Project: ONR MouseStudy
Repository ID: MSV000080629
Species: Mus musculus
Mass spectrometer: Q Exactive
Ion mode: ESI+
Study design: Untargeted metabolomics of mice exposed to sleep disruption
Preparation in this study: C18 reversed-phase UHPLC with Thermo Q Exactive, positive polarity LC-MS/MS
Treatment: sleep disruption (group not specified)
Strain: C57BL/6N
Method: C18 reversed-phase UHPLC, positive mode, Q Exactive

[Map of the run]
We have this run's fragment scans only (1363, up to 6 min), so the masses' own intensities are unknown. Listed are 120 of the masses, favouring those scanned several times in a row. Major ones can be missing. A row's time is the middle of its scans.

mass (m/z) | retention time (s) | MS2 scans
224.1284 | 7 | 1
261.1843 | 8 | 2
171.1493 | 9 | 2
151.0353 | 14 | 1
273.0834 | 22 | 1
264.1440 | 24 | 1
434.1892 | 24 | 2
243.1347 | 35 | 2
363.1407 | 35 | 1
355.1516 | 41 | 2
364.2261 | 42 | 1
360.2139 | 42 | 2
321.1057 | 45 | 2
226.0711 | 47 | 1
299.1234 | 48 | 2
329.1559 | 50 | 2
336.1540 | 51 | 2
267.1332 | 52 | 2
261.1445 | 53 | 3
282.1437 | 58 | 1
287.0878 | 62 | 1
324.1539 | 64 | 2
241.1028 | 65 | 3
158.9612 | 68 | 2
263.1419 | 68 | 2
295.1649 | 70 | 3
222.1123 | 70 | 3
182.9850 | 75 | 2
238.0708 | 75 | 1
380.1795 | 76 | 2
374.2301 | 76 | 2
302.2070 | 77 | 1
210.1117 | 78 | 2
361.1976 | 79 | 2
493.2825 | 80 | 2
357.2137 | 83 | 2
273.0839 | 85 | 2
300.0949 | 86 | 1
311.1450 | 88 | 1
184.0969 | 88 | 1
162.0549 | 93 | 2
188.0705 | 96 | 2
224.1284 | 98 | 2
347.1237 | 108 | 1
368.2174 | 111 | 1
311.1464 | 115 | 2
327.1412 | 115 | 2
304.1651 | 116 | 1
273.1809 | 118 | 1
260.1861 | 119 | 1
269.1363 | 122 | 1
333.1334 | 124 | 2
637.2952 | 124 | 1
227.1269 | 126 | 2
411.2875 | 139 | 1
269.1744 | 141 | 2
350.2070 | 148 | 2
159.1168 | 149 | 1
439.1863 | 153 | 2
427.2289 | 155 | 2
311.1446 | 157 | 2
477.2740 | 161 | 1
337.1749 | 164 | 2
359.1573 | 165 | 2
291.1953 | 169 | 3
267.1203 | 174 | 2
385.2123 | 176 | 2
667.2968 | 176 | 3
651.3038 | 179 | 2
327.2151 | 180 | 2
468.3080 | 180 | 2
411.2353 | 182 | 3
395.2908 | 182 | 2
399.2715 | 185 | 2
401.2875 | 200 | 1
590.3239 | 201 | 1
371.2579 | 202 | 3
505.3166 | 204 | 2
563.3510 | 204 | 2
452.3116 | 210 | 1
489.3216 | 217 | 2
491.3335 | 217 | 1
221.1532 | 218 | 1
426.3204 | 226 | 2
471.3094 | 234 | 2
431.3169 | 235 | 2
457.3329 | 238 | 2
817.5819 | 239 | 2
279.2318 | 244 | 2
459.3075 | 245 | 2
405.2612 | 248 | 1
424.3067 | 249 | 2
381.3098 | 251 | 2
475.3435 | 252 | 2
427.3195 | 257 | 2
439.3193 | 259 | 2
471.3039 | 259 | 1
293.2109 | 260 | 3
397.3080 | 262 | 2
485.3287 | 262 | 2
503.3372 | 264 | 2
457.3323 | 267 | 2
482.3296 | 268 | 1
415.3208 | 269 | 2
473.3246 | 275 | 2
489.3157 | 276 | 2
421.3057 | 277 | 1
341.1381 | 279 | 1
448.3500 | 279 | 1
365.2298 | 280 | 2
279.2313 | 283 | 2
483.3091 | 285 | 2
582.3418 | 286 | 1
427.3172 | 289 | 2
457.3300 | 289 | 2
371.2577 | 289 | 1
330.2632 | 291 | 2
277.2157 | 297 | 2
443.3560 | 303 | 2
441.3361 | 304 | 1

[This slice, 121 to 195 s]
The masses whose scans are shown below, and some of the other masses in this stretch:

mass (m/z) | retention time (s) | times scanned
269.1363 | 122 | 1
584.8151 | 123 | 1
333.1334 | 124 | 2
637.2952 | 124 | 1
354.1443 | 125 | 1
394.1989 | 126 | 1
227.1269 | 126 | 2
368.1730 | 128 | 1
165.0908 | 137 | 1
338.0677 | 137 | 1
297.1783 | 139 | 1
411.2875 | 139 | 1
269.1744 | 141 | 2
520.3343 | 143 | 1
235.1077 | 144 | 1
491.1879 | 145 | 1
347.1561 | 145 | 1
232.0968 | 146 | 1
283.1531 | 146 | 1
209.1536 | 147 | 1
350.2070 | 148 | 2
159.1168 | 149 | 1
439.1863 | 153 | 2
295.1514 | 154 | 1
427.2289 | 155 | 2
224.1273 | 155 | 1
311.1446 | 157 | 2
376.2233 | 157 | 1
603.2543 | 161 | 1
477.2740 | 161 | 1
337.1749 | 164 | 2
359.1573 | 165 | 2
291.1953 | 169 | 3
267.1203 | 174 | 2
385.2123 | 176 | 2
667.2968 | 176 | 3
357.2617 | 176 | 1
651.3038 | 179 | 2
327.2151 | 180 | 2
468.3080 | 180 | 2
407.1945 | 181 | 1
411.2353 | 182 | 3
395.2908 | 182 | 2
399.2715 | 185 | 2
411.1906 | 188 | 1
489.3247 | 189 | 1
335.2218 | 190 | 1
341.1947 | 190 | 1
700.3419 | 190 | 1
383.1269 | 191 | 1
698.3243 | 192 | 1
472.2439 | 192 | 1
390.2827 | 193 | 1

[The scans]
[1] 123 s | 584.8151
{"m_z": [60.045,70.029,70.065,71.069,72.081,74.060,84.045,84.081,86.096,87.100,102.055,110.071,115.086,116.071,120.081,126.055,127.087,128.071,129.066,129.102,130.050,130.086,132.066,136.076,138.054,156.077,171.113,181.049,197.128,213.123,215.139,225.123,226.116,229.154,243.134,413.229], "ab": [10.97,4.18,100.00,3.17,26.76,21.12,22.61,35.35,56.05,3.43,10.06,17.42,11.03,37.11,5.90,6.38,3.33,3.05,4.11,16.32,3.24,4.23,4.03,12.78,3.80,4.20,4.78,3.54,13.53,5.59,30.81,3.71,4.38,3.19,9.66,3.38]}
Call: By mass alone: 120.081 C8H10N+, 116.071 C5H10NO2+, 115.086 C5H11N2O+, 102.055 C4H8NO2+, 86.096 C5H12N+, 84.081 C5H10N+, 84.045 C4H6NO+, 74.060 C3H8NO+, 72.081 C4H10N+, 70.065 C4H8N+, 60.045 C2H6NO+. Commonly read as 86.096 (leucine or isoleucine immonium), 84.081 (lysine or pipecolate immonium), 84.045 (glutamate or glutamine fragment), though other structures fit.

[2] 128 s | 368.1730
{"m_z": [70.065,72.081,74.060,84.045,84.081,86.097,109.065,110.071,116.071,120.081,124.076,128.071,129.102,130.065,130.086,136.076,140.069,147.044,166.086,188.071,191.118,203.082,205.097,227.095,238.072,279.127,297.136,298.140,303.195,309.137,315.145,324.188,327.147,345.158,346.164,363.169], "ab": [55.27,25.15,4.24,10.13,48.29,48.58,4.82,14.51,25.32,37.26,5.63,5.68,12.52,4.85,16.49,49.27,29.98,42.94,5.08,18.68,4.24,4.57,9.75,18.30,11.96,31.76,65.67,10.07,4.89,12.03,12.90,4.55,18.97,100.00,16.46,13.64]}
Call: By mass alone: 120.081 C8H10N+, 116.071 C5H10NO2+, 110.071 C5H8N3+, 86.097 C5H12N+, 84.081 C5H10N+, 84.045 C4H6NO+, 72.081 C4H10N+, 70.065 C4H8N+. Commonly read as 120.081 (phenylalanine immonium), 86.097 (leucine or isoleucine immonium), 84.081 (lysine or pipecolate immonium), though other structures fit.

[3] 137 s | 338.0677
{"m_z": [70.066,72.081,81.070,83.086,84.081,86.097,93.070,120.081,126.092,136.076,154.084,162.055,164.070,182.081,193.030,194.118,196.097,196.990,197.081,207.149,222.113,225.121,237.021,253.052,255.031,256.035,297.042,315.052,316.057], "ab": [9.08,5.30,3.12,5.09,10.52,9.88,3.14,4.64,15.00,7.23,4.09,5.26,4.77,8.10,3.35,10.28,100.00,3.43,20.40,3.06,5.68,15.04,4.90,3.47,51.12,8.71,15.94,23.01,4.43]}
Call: By mass alone: 86.097 C5H12N+, 84.081 C5H10N+, 83.086 C6H11+, 72.081 C4H10N+, 70.066 C4H8N+. Tentative formulas, best first: C15H16NO6S+ 0.10.

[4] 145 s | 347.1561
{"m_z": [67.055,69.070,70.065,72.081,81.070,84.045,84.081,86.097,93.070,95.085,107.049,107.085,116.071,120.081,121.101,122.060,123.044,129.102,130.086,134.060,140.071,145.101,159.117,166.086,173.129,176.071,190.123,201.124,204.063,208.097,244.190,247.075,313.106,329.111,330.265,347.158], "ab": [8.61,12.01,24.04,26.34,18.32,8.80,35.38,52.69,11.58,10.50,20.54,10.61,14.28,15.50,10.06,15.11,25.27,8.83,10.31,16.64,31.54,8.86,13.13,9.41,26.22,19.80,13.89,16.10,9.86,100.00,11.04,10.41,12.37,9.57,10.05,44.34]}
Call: By mass alone: 159.117 C12H15+, 145.101 C11H13+, 122.060 C7H8NO+, 120.081 C8H10N+, 116.071 C5H10NO2+, 107.085 C8H11+, 95.085 C7H11+, 93.070 C7H9+, 86.097 C5H12N+, 84.081 C5H10N+, 84.045 C4H6NO+, 81.070 C6H9+, 72.081 C4H10N+, 70.065 C4H8N+, 69.070 C5H9+, 67.055 C5H7+. Commonly read as 120.081 (phenylalanine immonium), 86.097 (leucine or isoleucine immonium), 84.081 (lysine or pipecolate immonium), though other structures fit. Tentative formulas, best first: C13H23N4O7+ 0.09.

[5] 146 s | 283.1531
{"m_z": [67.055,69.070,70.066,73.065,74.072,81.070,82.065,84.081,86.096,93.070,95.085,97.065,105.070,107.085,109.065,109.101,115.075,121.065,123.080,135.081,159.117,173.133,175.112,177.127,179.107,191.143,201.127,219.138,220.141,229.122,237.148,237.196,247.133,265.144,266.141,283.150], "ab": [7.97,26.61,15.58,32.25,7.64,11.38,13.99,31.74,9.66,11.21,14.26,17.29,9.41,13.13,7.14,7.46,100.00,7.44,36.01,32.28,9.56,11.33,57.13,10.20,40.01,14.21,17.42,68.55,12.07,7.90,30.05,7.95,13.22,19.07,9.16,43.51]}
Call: Losses from the precursor: H2O to 265.144, 2 H2O to 247.133, CH2O2 to 237.148, CH2O2 + H2O to 219.138. By mass alone: 173.133 C13H17+, 159.117 C12H15+, 109.101 C8H13+, 107.085 C8H11+, 105.070 C8H9+, 95.085 C7H11+, 93.070 C7H9+, 86.096 C5H12N+, 84.081 C5H10N+, 82.065 C5H8N+, 81.070 C6H9+, 74.072 C2H8N3+, 73.065 C4H9O+, 70.066 C4H8N+, 69.070 C5H9+, 67.055 C5H7+. Commonly read as 84.081 (lysine or pipecolate immonium), 70.066 (proline immonium), though other structures fit.

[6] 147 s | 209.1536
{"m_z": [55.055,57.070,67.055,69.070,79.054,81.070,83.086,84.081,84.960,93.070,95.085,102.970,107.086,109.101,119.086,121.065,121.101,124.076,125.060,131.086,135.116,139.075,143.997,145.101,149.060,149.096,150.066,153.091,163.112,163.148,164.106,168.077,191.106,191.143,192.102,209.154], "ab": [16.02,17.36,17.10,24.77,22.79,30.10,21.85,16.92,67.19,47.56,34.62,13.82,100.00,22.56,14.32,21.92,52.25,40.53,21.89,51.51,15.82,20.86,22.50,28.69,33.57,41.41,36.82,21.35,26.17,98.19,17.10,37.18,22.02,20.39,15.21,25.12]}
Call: Losses from the precursor: H2O to 191.143, CH2O2 to 163.148, C2H6O to 163.112, C4H8 to 153.091. By mass alone: 163.148 C12H19+, 149.096 C10H13O+, 135.116 C10H15+, 125.060 C7H9O2+, 119.086 C9H11+, 109.101 C8H13+, 107.086 C8H11+, 95.085 C7H11+, 93.070 C7H9+, 83.086 C6H11+, 81.070 C6H9+, 79.054 C6H7+, 69.070 C5H9+, 67.055 C5H7+, 57.070 C4H9+, 55.055 C4H7+.

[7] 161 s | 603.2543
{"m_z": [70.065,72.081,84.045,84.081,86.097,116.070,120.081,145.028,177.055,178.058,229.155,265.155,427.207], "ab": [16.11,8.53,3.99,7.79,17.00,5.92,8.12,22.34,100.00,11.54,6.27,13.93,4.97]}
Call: C30H39N2O11+; most likely C30H38N2O11 as [M+H]+. No structure assigned. This scan alone may not settle the call.
Peak formulas, by exact mass:
  m/z 427.207 C20H31N2O8+ (C10H8O3 lost)
  m/z 265.155 C14H21N2O3+
  m/z 229.155 C11H21N2O3+
  m/z 177.055 C10H9O3+
  m/z 145.028 C9H5O2+
  m/z 120.081 C8H10N+
  m/z 116.070 C5H10NO2+
  m/z 86.097 C5H12N+
  m/z 84.081 C5H10N+
  m/z 72.081 C4H10N+
  m/z 70.065 C4H8N+
Structure candidates for C30H38N2O11 [M+H]+, most likely first:
  COc1cc(C=CC(=O)NCCCCNC(=O)C=Cc2ccc(OC3OC(CO)C(O)C(O)C3O)c(OC)c2)ccc1O (in silico) (14%)
  none of these (86%)

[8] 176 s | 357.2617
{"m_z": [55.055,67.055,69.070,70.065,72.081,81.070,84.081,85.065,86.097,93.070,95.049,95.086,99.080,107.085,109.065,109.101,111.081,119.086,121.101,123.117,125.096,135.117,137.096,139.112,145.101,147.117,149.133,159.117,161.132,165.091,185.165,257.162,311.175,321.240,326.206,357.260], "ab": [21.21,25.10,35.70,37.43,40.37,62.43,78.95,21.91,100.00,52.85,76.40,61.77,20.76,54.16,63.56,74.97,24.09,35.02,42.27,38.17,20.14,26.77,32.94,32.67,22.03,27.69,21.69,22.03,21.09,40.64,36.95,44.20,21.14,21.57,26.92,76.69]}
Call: Losses from the precursor: 2 H2O to 321.240. By mass alone: 161.132 C12H17+, 159.117 C12H15+, 149.133 C11H17+, 147.117 C11H15+, 145.101 C11H13+, 135.117 C10H15+, 123.117 C9H15+, 119.086 C9H11+, 109.101 C8H13+, 107.085 C8H11+, 95.086 C7H11+, 93.070 C7H9+, 86.097 C5H12N+, 84.081 C5H10N+, 81.070 C6H9+, 72.081 C4H10N+, 70.065 C4H8N+, 69.070 C5H9+, 67.055 C5H7+, 55.055 C4H7+. Commonly read as 86.097 (leucine or isoleucine immonium), 84.081 (lysine or pipecolate immonium), 70.065 (proline immonium), though other structures fit.

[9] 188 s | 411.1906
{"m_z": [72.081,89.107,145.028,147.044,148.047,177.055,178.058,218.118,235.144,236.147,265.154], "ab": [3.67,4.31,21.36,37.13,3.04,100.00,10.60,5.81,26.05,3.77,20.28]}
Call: [M+H]+ of C23H26N2O5, probably COc1cc(C=CC(=O)NCCCCNC(=O)C=Cc2ccc(O)cc2)ccc1O.
Peak formulas, by exact mass:
  m/z 265.154 C14H21N2O3+ (C9H6O2 lost)
  m/z 235.144 C13H19N2O2+ (C10H8O3 lost)
  m/z 218.118 C13H16NO2+ (C10H11NO3 lost)
  m/z 177.055 C10H9O3+ feruloyl acylium
  m/z 147.044 C9H7O2+ coumaroyl acylium
  m/z 145.028 C9H5O2+
  m/z 89.107 C4H13N2+
Structure candidates for C23H26N2O5 [M+H]+, most likely first:
  COc1cc(C=CC(=O)NCCCCNC(=O)C=Cc2ccc(O)cc2)ccc1O (72%)
  Coumaroyl feruloylputrescine, COc1cc(C=CC(=O)N(CCCCN)C(=O)C=Cc2ccc(O)cc2)ccc1O (4%)
  none of these (24%)

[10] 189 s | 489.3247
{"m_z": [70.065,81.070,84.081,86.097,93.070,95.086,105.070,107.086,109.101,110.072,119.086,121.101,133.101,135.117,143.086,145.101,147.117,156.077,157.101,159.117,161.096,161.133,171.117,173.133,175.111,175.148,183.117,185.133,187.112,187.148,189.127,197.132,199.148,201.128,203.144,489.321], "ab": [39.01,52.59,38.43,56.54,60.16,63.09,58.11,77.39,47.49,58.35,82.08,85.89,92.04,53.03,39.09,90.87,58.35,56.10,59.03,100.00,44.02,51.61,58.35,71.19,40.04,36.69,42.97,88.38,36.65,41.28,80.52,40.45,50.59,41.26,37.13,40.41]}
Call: By mass alone: 173.133 C13H17+, 171.117 C13H15+, 161.133 C12H17+, 159.117 C12H15+, 157.101 C12H13+, 147.117 C11H15+, 145.101 C11H13+, 143.086 C11H11+, 135.117 C10H15+, 119.086 C9H11+, 109.101 C8H13+, 107.086 C8H11+, 105.070 C8H9+, 95.086 C7H11+, 93.070 C7H9+, 86.097 C5H12N+, 84.081 C5H10N+, 81.070 C6H9+, 70.065 C4H8N+. Commonly read as 86.097 (leucine or isoleucine immonium), 84.081 (lysine or pipecolate immonium), 70.065 (proline immonium), though other structures fit.

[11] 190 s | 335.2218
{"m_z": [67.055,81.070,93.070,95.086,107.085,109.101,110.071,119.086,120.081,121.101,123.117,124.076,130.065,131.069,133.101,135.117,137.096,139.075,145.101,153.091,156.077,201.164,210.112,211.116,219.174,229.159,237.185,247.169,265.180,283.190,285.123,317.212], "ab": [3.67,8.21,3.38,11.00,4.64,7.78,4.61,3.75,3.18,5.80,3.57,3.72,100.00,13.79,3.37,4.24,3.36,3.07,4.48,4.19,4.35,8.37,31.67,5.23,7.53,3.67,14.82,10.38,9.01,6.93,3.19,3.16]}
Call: Ion formula probably C20H31O4+. Some main peaks are unassigned, so the spectrum may be mixed.

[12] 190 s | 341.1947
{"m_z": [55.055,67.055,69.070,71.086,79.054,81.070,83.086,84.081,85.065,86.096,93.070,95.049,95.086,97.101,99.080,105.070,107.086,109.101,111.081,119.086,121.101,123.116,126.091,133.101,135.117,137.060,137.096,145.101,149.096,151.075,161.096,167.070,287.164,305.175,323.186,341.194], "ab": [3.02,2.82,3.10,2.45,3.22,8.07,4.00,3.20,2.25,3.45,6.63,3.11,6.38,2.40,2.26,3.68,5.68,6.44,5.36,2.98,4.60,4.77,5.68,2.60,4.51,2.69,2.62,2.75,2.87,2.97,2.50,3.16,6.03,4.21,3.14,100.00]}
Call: Losses from the precursor: H2O to 323.186, 2 H2O to 305.175, 3 H2O to 287.164. By mass alone: 149.096 C10H13O+, 145.101 C11H13+, 135.117 C10H15+, 123.116 C9H15+, 119.086 C9H11+, 109.101 C8H13+, 107.086 C8H11+, 105.070 C8H9+, 97.101 C7H13+, 95.086 C7H11+, 93.070 C7H9+, 86.096 C5H12N+, 84.081 C5H10N+, 83.086 C6H11+, 81.070 C6H9+, 79.054 C6H7+, 71.086 C5H11+, 69.070 C5H9+, 67.055 C5H7+, 55.055 C4H7+. Commonly read as 86.096 (leucine or isoleucine immonium), 84.081 (lysine or pipecolate immonium), though other structures fit.

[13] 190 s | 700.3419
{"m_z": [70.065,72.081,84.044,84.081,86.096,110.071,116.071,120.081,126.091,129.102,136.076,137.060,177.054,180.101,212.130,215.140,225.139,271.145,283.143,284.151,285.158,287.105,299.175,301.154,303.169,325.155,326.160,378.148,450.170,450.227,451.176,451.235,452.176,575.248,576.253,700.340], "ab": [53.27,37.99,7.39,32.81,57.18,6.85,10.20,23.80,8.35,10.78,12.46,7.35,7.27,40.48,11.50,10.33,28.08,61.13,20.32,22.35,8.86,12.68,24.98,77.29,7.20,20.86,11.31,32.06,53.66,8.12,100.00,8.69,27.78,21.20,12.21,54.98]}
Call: By mass alone: 120.081 C8H10N+, 116.071 C5H10NO2+, 86.096 C5H12N+, 84.081 C5H10N+, 84.044 C4H6NO+, 72.081 C4H10N+, 70.065 C4H8N+. Commonly read as 120.081 (phenylalanine immonium), 86.096 (leucine or isoleucine immonium), 84.081 (lysine or pipecolate immonium), though other structures fit.

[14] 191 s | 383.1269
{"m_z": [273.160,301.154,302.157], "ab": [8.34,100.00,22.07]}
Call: Tentative formulas, best first: C17H23N2O6S+ 0.30.

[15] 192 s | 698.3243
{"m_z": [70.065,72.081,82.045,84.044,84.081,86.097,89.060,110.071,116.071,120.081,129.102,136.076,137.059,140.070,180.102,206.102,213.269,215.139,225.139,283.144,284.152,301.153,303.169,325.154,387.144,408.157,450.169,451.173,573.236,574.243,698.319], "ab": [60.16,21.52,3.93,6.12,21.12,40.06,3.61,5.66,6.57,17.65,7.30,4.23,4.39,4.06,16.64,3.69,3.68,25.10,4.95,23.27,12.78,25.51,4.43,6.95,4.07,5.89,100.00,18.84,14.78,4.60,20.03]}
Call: C35H48N5O8S+; most likely C35H47N5O8S as [M+H]+. No structure assigned. This scan alone may not settle the call.
Peak formulas, by exact mass:
  m/z 698.319 C35H48N5O8S+ (precursor)
  m/z 574.243 C33H36NO8+
  m/z 573.236 C28H37N4O7S+ (C7H11NO lost)
  m/z 450.169 C21H28N3O6S+
  m/z 303.169 C17H23N2O3+
  m/z 215.139 C10H19N2O3+
  m/z 180.102 C10H14NO2+
  m/z 140.070 C7H10NO2+
  m/z 137.059 C8H9O2+
  m/z 136.076 C8H10NO+
  m/z 129.102 C6H13N2O+
  m/z 120.081 C8H10N+
  m/z 116.071 C5H10NO2+
  m/z 110.071 C5H8N3+
  m/z 86.097 C5H12N+
  m/z 84.081 C5H10N+
  m/z 84.044 C4H6NO+
  m/z 72.081 C4H10N+
  m/z 70.065 C4H8N+

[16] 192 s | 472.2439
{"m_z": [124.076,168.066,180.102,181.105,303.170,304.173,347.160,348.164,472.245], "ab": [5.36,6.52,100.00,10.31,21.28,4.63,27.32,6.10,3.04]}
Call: Tentative formulas, best first: C25H34N3O6+ 0.18.

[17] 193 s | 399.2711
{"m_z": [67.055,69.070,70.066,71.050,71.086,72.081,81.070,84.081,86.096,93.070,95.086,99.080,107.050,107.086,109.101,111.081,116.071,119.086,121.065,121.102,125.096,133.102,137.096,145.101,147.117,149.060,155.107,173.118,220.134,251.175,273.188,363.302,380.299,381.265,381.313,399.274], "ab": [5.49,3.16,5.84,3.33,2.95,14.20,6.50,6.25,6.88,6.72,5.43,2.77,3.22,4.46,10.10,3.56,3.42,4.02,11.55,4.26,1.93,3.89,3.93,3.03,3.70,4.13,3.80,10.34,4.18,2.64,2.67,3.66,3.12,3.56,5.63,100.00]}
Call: By mass alone: 173.118 C9H17O3+, 155.107 C9H15O2+, 147.117 C11H15+, 145.101 C11H13+, 137.096 C9H13O+, 119.086 C9H11+, 116.071 C5H10NO2+, 111.081 C7H11O+, 109.101 C8H13+, 107.086 C8H11+, 107.050 C7H7O+, 95.086 C7H11+, 93.070 C7H9+, 86.096 C5H12N+, 84.081 C5H10N+, 81.070 C6H9+, 72.081 C4H10N+, 71.086 C5H11+, 71.050 C4H7O+, 70.066 C4H8N+, 69.070 C5H9+, 67.055 C5H7+. Commonly read as 86.096 (leucine or isoleucine immonium), 84.081 (lysine or pipecolate immonium), 70.066 (proline immonium), though other structures fit.

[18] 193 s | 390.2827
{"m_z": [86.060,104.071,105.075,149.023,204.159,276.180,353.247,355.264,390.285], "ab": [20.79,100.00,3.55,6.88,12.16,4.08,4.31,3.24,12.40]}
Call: Ion formula probably C20H40NO6+. The call may need more than this one scan.
Peak formulas, by exact mass:
  m/z 390.285 C20H40NO6+ (precursor)
  m/z 276.180 C13H26NO5+ (C7H14O lost)
  m/z 204.159 C10H22NO3+ (C10H18O3 lost)
  m/z 149.023 C8H5O3+

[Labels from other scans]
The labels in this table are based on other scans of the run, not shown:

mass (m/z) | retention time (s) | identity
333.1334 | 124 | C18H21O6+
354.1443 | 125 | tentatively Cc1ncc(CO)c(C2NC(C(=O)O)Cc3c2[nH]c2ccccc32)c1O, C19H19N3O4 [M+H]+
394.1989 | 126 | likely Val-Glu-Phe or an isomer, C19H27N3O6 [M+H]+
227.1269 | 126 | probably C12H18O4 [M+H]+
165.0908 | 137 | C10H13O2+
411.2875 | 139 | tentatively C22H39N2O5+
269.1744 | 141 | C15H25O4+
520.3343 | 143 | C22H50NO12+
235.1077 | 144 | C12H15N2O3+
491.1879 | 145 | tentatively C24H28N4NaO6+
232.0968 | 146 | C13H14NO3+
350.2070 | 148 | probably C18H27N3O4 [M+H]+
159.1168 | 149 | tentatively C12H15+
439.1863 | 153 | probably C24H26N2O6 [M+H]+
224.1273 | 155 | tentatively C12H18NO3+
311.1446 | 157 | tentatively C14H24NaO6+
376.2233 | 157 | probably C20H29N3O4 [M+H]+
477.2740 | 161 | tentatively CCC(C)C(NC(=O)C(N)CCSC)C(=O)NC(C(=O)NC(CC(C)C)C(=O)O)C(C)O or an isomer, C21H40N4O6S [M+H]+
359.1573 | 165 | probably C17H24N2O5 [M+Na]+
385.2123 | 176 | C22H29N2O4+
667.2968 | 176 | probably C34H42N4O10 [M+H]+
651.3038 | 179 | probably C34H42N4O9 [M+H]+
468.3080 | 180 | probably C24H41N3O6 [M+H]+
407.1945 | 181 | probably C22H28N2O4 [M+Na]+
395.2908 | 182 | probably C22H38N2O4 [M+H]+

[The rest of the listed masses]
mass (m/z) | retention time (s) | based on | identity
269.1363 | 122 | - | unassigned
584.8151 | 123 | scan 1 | unassigned
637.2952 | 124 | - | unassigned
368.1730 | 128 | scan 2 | unassigned
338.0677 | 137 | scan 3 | unassigned
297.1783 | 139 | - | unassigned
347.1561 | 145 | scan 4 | unassigned
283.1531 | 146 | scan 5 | unassigned
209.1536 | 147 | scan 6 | unassigned
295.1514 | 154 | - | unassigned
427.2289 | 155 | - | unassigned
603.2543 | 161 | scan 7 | probably C30H38N2O11 [M+H]+
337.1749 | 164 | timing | probably [M+H]+ of the molecule that gives 359.1573 (C17H24N2O5)
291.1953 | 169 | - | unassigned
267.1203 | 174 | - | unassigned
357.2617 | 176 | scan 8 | unassigned
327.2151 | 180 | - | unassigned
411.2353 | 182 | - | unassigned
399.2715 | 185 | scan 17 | unassigned
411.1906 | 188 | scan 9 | likely COc1cc(C=CC(=O)NCCCCNC(=O)C=Cc2ccc(O)cc2)ccc1O, C23H26N2O5 [M+H]+
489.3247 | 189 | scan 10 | unassigned
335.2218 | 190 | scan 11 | tentatively C20H31O4+ (the spectrum may be mixed)
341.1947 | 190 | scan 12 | unassigned
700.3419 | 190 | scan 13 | unassigned
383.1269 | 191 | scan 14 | unassigned
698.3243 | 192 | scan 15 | probably C35H47N5O8S [M+H]+
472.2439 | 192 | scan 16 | unassigned
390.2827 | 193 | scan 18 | tentatively C20H40NO6+

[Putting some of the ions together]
- At 165 s, 2 masses probably come from one molecule, C17H24N2O5: 359.1573 [M+Na]+ and 337.1749 [M+H]+.